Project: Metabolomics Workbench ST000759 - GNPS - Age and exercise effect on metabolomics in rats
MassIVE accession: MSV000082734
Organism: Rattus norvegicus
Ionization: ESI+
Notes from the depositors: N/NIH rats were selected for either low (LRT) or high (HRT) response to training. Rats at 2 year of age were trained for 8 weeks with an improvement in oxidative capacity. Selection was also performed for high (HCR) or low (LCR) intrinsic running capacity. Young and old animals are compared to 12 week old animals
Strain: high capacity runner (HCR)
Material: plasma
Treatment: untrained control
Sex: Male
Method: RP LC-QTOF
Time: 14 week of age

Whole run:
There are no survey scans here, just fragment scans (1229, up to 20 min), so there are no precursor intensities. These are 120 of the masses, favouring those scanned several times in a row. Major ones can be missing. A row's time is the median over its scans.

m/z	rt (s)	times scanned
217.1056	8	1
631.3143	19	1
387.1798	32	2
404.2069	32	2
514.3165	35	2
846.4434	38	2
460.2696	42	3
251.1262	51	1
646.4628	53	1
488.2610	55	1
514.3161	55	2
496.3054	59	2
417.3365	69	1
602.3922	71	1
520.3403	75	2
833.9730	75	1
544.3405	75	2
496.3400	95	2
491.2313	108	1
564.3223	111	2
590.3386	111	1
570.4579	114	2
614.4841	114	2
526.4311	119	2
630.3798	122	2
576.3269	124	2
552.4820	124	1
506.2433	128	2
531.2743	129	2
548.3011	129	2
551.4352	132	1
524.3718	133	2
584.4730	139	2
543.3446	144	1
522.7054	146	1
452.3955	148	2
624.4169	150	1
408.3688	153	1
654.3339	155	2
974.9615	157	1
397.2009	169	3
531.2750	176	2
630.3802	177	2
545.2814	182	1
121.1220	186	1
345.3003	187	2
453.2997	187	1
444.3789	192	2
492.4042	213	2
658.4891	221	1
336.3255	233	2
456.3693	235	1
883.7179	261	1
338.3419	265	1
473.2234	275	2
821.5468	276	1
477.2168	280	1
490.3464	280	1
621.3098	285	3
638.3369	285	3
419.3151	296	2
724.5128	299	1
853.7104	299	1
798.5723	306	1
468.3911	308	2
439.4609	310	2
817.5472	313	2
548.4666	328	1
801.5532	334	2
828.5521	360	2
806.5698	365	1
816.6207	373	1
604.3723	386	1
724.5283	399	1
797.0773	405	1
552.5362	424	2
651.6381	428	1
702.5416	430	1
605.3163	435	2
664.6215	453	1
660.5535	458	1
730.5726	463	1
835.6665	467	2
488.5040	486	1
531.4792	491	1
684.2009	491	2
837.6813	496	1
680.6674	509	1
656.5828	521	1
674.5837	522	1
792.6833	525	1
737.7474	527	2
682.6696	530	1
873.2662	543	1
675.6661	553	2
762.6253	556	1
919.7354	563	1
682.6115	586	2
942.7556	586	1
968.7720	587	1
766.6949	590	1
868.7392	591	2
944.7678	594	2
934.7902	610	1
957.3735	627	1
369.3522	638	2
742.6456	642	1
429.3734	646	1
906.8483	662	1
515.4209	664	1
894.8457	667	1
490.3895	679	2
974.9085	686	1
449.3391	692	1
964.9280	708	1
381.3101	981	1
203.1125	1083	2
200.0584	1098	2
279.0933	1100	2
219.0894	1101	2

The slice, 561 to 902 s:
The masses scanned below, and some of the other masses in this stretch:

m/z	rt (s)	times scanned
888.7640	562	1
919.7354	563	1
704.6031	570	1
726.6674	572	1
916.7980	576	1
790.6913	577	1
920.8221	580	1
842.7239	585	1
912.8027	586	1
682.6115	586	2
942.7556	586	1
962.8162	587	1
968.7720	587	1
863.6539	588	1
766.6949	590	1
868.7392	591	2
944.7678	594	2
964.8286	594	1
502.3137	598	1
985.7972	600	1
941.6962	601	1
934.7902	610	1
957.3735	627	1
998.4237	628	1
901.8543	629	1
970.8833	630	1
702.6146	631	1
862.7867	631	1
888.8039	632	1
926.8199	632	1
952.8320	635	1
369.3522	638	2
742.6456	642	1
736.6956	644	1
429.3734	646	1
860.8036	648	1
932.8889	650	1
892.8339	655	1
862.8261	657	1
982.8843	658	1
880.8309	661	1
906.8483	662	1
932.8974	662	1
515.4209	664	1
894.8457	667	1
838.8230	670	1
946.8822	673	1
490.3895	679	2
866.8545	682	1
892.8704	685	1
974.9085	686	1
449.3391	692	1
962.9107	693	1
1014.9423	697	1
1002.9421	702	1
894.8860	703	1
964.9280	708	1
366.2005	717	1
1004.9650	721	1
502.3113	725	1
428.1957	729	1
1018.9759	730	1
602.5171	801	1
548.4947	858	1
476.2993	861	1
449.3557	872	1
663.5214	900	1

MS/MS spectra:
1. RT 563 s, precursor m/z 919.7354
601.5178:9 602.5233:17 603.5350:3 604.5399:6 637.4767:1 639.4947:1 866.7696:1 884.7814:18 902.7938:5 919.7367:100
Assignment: Ion formula C57H100NaO7+; adduct and structure open. Estimated probability 0.96. Class: Glycerolipids. This ion alone may not settle the call.

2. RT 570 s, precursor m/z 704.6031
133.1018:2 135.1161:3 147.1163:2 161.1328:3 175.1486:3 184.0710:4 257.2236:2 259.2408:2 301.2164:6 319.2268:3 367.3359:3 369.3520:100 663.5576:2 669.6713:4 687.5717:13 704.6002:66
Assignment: Probably CE 20:5;O, C47H74O3, as [M+NH4]+. Estimated probability 0.85.
Annotated peaks:
  704.6002 precursor
  687.5717 C47H75O3+ (NH3 lost)
  369.3520 C27H45+
  301.2164 C20H29O2+

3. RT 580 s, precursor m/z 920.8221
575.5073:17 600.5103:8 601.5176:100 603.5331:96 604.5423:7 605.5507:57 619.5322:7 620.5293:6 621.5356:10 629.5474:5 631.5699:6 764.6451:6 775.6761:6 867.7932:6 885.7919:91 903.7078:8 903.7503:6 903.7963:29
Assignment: Ion formula C57H110NO7+; adduct and structure open. Estimated probability 0.98. Class: Glycerolipids.
Annotated peaks:
  885.7919 C57H105O6+ (H2O + NH3 lost)
  764.6451 C46H86NO7+
  631.5699 C41H75O4+
  620.5293 C38H70NO5+
  619.5322 C39H71O5+
  605.5507 C39H73O4+
  603.5331 C39H71O4+
  575.5073 C37H67O4+

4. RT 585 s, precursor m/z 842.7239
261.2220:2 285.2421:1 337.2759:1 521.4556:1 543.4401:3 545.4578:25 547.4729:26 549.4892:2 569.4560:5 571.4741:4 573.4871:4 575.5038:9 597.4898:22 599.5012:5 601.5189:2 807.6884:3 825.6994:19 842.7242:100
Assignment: triacylglycerol; TG 50:5; C53H92O6; [M+NH4]+. Sum composition; the individual chains are not resolved.
Annotated peaks:
  842.7242 precursor
  825.6994 C53H93O6+ (NH3 lost)
  807.6884 C53H91O5+ (H2O + NH3 lost)
  601.5189 C39H69O4+
  599.5012 C39H67O4+
  597.4898 C39H65O4+
  575.5038 C37H67O4+
  573.4871 C37H65O4+
  571.4741 C37H63O4+
  569.4560 C37H61O4+
  549.4892 C35H65O4+
  547.4729 C35H63O4+
  545.4578 C35H61O4+
  543.4401 C35H59O4+
  337.2759 C21H37O3+
  261.2220 C18H29O+

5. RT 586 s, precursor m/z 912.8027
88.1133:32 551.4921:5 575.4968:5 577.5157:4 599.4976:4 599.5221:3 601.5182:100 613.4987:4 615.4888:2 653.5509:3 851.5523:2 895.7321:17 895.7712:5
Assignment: Tentative composition C58H106NO6+.
Annotated peaks:
  601.5182 C39H69O4+

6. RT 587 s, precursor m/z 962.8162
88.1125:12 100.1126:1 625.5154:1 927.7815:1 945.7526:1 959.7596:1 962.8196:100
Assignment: Tentative composition C62H108NO6+. Estimated probability 0.72.
Annotated peaks:
  962.8196 precursor
  927.7815 C62H103O5+ (H2O + NH3 lost)
  100.1126 C6H14N+
  88.1125 C5H14N+

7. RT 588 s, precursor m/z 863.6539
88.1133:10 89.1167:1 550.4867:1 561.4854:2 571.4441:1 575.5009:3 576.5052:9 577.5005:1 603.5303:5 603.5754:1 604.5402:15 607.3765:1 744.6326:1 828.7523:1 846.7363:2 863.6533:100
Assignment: Comes out with scan 4, and together they fit one molecule, C53H92O6, as [M+NH4]+ there and [M+K]+ here. That would make the ion C53H92KO6+.
Annotated peaks:
  863.6533 precursor
  604.5402 C39H72O4+•
  603.5303 C41H72K+
  577.5005 C40H65O2+
  576.5052 C39H69K+•

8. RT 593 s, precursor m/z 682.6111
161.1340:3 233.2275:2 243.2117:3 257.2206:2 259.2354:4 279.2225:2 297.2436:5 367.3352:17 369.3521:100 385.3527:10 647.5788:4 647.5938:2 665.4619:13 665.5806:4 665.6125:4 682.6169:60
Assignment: Probably CE 18:2;O, C45H76O3, as [M+NH4]+. A better scan would help confirm this. Estimated probability 0.85.
Annotated peaks:
  682.6169 precursor
  647.5788 C45H75O2+ (H2O + NH3 lost)
  369.3521 C27H45+
  367.3352 C27H43+
  297.2436 C18H33O3+

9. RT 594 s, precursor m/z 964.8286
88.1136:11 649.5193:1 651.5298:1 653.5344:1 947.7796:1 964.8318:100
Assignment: Tentative composition C62H110NO6+. A better scan would help confirm this.

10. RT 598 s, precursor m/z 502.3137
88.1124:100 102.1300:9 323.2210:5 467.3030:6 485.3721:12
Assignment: Low-mass fragments fit 88.1124 C5H14N+. Tentative formulas, best first: C22H49NO9P+ 0.40; C27H45NNaO6+ 0.08. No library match.

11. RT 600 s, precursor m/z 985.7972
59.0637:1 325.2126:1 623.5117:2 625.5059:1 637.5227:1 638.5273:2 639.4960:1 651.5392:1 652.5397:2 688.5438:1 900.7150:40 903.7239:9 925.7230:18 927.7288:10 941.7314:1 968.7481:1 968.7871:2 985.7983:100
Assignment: Ion formula C63H105N2O6+; adduct and structure open. This ion alone may not settle the call.

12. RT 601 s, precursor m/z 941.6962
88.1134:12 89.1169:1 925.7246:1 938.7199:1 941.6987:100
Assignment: Tentative composition C59H98KO6+. This ion alone may not settle the call.

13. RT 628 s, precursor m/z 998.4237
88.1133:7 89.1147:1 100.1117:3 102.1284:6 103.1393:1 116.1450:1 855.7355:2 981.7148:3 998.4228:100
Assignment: Low-mass fragments fit 102.1284 C6H16N+, 100.1117 C6H14N+. No confident formula. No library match.

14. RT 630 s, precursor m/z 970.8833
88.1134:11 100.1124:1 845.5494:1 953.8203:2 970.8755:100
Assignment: Tentative composition C62H116NO6+.

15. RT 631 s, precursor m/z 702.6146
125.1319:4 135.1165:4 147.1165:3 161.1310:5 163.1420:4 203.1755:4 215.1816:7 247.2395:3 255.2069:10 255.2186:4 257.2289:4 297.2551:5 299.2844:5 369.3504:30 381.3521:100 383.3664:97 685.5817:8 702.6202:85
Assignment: Tentatively SE 28:1/20:5, CCC=CCC=CCC=CCC=CCC=CCCCC(=O)OC1CCC2(C)C(=CCC3C2CCC2(C)C(C(C)CCC(C)C(C)C)CCC32)C1 or a related isomer (C48H76O2, [M+NH4]+). Estimated probability 0.54. Class: Steroids and steroid derivatives.
Annotated peaks:
  702.6202 precursor
  383.3664 C28H47+
  381.3521 C28H45+
  369.3504 C27H45+
  125.1319 C9H17+

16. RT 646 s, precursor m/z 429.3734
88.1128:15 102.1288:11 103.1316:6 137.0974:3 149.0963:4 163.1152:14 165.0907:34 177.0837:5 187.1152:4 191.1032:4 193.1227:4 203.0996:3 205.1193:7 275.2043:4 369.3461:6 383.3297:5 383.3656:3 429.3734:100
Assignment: Ion formula C29H49O2+; adduct and structure open.

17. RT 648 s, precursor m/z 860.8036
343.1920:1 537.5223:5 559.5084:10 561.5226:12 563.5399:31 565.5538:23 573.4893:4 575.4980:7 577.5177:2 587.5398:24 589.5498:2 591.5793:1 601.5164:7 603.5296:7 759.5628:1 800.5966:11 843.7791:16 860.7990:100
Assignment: Mass differences fit NH3 to 843.7791. No confident formula. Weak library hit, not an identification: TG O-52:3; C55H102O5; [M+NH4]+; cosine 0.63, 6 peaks. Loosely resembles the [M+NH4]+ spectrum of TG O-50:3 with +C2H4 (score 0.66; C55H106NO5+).

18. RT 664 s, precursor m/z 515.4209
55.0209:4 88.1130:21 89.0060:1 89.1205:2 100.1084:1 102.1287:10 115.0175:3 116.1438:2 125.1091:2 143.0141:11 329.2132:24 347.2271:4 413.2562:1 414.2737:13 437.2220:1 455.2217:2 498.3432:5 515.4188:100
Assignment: Low-mass fragments fit 116.1438 C7H18N+, 102.1287 C6H16N+, 88.1130 C5H14N+. No confident formula. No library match.

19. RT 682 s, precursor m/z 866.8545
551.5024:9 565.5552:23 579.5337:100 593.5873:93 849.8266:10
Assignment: Ion formula C55H112NO5+; adduct and structure open. Estimated probability 0.99. Class: Glycerolipids.
Annotated peaks:
  849.8266 C55H109O5+ (NH3 lost)
  593.5873 C39H77O3+
  565.5552 C37H73O3+

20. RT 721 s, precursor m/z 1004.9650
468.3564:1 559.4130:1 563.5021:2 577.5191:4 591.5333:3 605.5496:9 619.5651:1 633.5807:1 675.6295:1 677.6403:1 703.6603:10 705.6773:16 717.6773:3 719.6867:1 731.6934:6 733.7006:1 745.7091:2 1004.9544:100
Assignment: Tentative composition C64H126NO6+.
Annotated peaks:
  1004.9544 precursor
  745.7091 C49H93O4+
  731.6934 C48H91O4+
  717.6773 C47H89O4+
  705.6773 C46H89O4+
  703.6603 C46H87O4+
  675.6295 C44H83O4+
  633.5807 C41H77O4+
  619.5651 C40H75O4+
  605.5496 C39H73O4+
  591.5333 C38H71O4+
  577.5191 C37H69O4+
  563.5021 C36H67O4+

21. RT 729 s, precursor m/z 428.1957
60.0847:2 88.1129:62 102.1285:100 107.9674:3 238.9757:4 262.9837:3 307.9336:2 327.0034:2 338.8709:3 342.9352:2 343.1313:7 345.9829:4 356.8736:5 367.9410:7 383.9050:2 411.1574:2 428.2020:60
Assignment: Low-mass fragments fit 102.1285 C6H16N+, 88.1129 C5H14N+. No confident formula. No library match.

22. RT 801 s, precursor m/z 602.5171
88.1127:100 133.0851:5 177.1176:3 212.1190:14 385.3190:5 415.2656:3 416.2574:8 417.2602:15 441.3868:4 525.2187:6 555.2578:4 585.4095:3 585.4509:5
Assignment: Low-mass fragments fit 88.1127 C5H14N+. Tentative formulas, best first: C38H68NO4+ 0.10. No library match.

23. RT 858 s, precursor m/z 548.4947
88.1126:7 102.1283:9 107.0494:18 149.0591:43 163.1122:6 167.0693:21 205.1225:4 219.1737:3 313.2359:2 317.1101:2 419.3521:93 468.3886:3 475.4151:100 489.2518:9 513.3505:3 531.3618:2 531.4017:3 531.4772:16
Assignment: Low-mass fragments fit 163.1122 C11H15O+, 107.0494 C7H7O+, 102.1283 C6H16N+, 88.1126 C5H14N+. No confident formula. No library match.

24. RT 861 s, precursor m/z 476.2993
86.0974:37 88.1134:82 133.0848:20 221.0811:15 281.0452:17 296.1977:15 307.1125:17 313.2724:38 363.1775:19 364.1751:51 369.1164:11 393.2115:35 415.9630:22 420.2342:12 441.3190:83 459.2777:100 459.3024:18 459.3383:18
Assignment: Low-mass fragments fit 86.0974 C5H12N+. Possible markers: 86.0974 (leucine or isoleucine immonium). No confident formula. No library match.

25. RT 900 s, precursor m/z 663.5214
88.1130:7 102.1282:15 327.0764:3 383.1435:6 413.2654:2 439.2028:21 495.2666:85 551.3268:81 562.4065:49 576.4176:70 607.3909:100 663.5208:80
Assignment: Low-mass fragments fit 102.1282 C6H16N+, 88.1130 C5H14N+. No confident formula. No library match.

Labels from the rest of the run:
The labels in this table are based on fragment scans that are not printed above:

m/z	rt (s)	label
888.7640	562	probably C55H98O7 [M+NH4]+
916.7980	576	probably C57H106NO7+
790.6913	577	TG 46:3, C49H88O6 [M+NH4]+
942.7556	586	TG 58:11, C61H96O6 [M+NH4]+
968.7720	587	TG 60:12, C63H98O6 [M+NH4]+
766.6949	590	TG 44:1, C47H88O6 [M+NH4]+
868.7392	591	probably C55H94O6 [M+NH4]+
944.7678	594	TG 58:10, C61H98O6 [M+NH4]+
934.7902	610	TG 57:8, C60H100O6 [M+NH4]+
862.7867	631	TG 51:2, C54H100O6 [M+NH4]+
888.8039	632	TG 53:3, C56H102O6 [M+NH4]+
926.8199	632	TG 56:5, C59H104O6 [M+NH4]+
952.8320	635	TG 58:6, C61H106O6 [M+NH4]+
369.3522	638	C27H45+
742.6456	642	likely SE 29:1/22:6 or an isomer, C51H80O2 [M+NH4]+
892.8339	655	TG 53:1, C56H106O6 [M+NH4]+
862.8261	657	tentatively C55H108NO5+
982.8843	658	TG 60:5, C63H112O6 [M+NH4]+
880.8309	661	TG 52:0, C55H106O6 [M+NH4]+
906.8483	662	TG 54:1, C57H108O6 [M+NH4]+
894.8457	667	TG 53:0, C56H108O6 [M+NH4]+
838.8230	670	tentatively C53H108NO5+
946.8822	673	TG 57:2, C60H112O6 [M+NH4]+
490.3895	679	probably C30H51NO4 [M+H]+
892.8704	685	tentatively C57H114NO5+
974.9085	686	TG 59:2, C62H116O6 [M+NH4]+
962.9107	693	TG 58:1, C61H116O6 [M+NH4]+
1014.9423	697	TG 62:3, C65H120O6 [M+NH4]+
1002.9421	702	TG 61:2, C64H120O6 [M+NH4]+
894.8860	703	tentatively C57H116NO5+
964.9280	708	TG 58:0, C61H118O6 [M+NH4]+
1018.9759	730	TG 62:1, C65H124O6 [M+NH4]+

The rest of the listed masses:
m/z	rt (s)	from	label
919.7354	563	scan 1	probably C57H100NaO7+
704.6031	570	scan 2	likely CE 20:5;O, C47H74O3 [M+NH4]+
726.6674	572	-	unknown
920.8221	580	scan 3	C57H110NO7+
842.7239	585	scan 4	TG 50:5, C53H92O6 [M+NH4]+
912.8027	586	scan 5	tentatively C58H106NO6+
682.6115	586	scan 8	likely CE 18:2;O, C45H76O3 [M+NH4]+
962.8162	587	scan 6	tentatively C62H108NO6+
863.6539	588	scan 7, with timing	probably [M+K]+ of the molecule that gives 842.7239 (TG 50:5)
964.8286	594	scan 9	tentatively C62H110NO6+
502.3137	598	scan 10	unknown
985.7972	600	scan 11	probably C63H105N2O6+
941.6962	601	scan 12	tentatively C59H98KO6+
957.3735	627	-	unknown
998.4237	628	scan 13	unknown
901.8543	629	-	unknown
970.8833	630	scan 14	tentatively C62H116NO6+
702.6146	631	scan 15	tentatively SE 28:1/20:5 or an isomer, C48H76O2 [M+NH4]+
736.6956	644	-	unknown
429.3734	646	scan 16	probably C29H49O2+
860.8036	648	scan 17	unknown
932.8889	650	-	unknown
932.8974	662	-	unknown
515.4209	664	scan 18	unknown
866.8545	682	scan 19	C55H112NO5+
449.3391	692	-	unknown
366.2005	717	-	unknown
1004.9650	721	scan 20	tentatively C64H126NO6+
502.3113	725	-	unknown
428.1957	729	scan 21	unknown
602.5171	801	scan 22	unknown
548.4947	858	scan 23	unknown
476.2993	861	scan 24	unknown
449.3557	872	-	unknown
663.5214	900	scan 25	unknown

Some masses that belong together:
- At 585 s, 2 masses probably come from one molecule, TG 50:5 (C53H92O6): 842.7239 [M+NH4]+ and 863.6539 [M+K]+.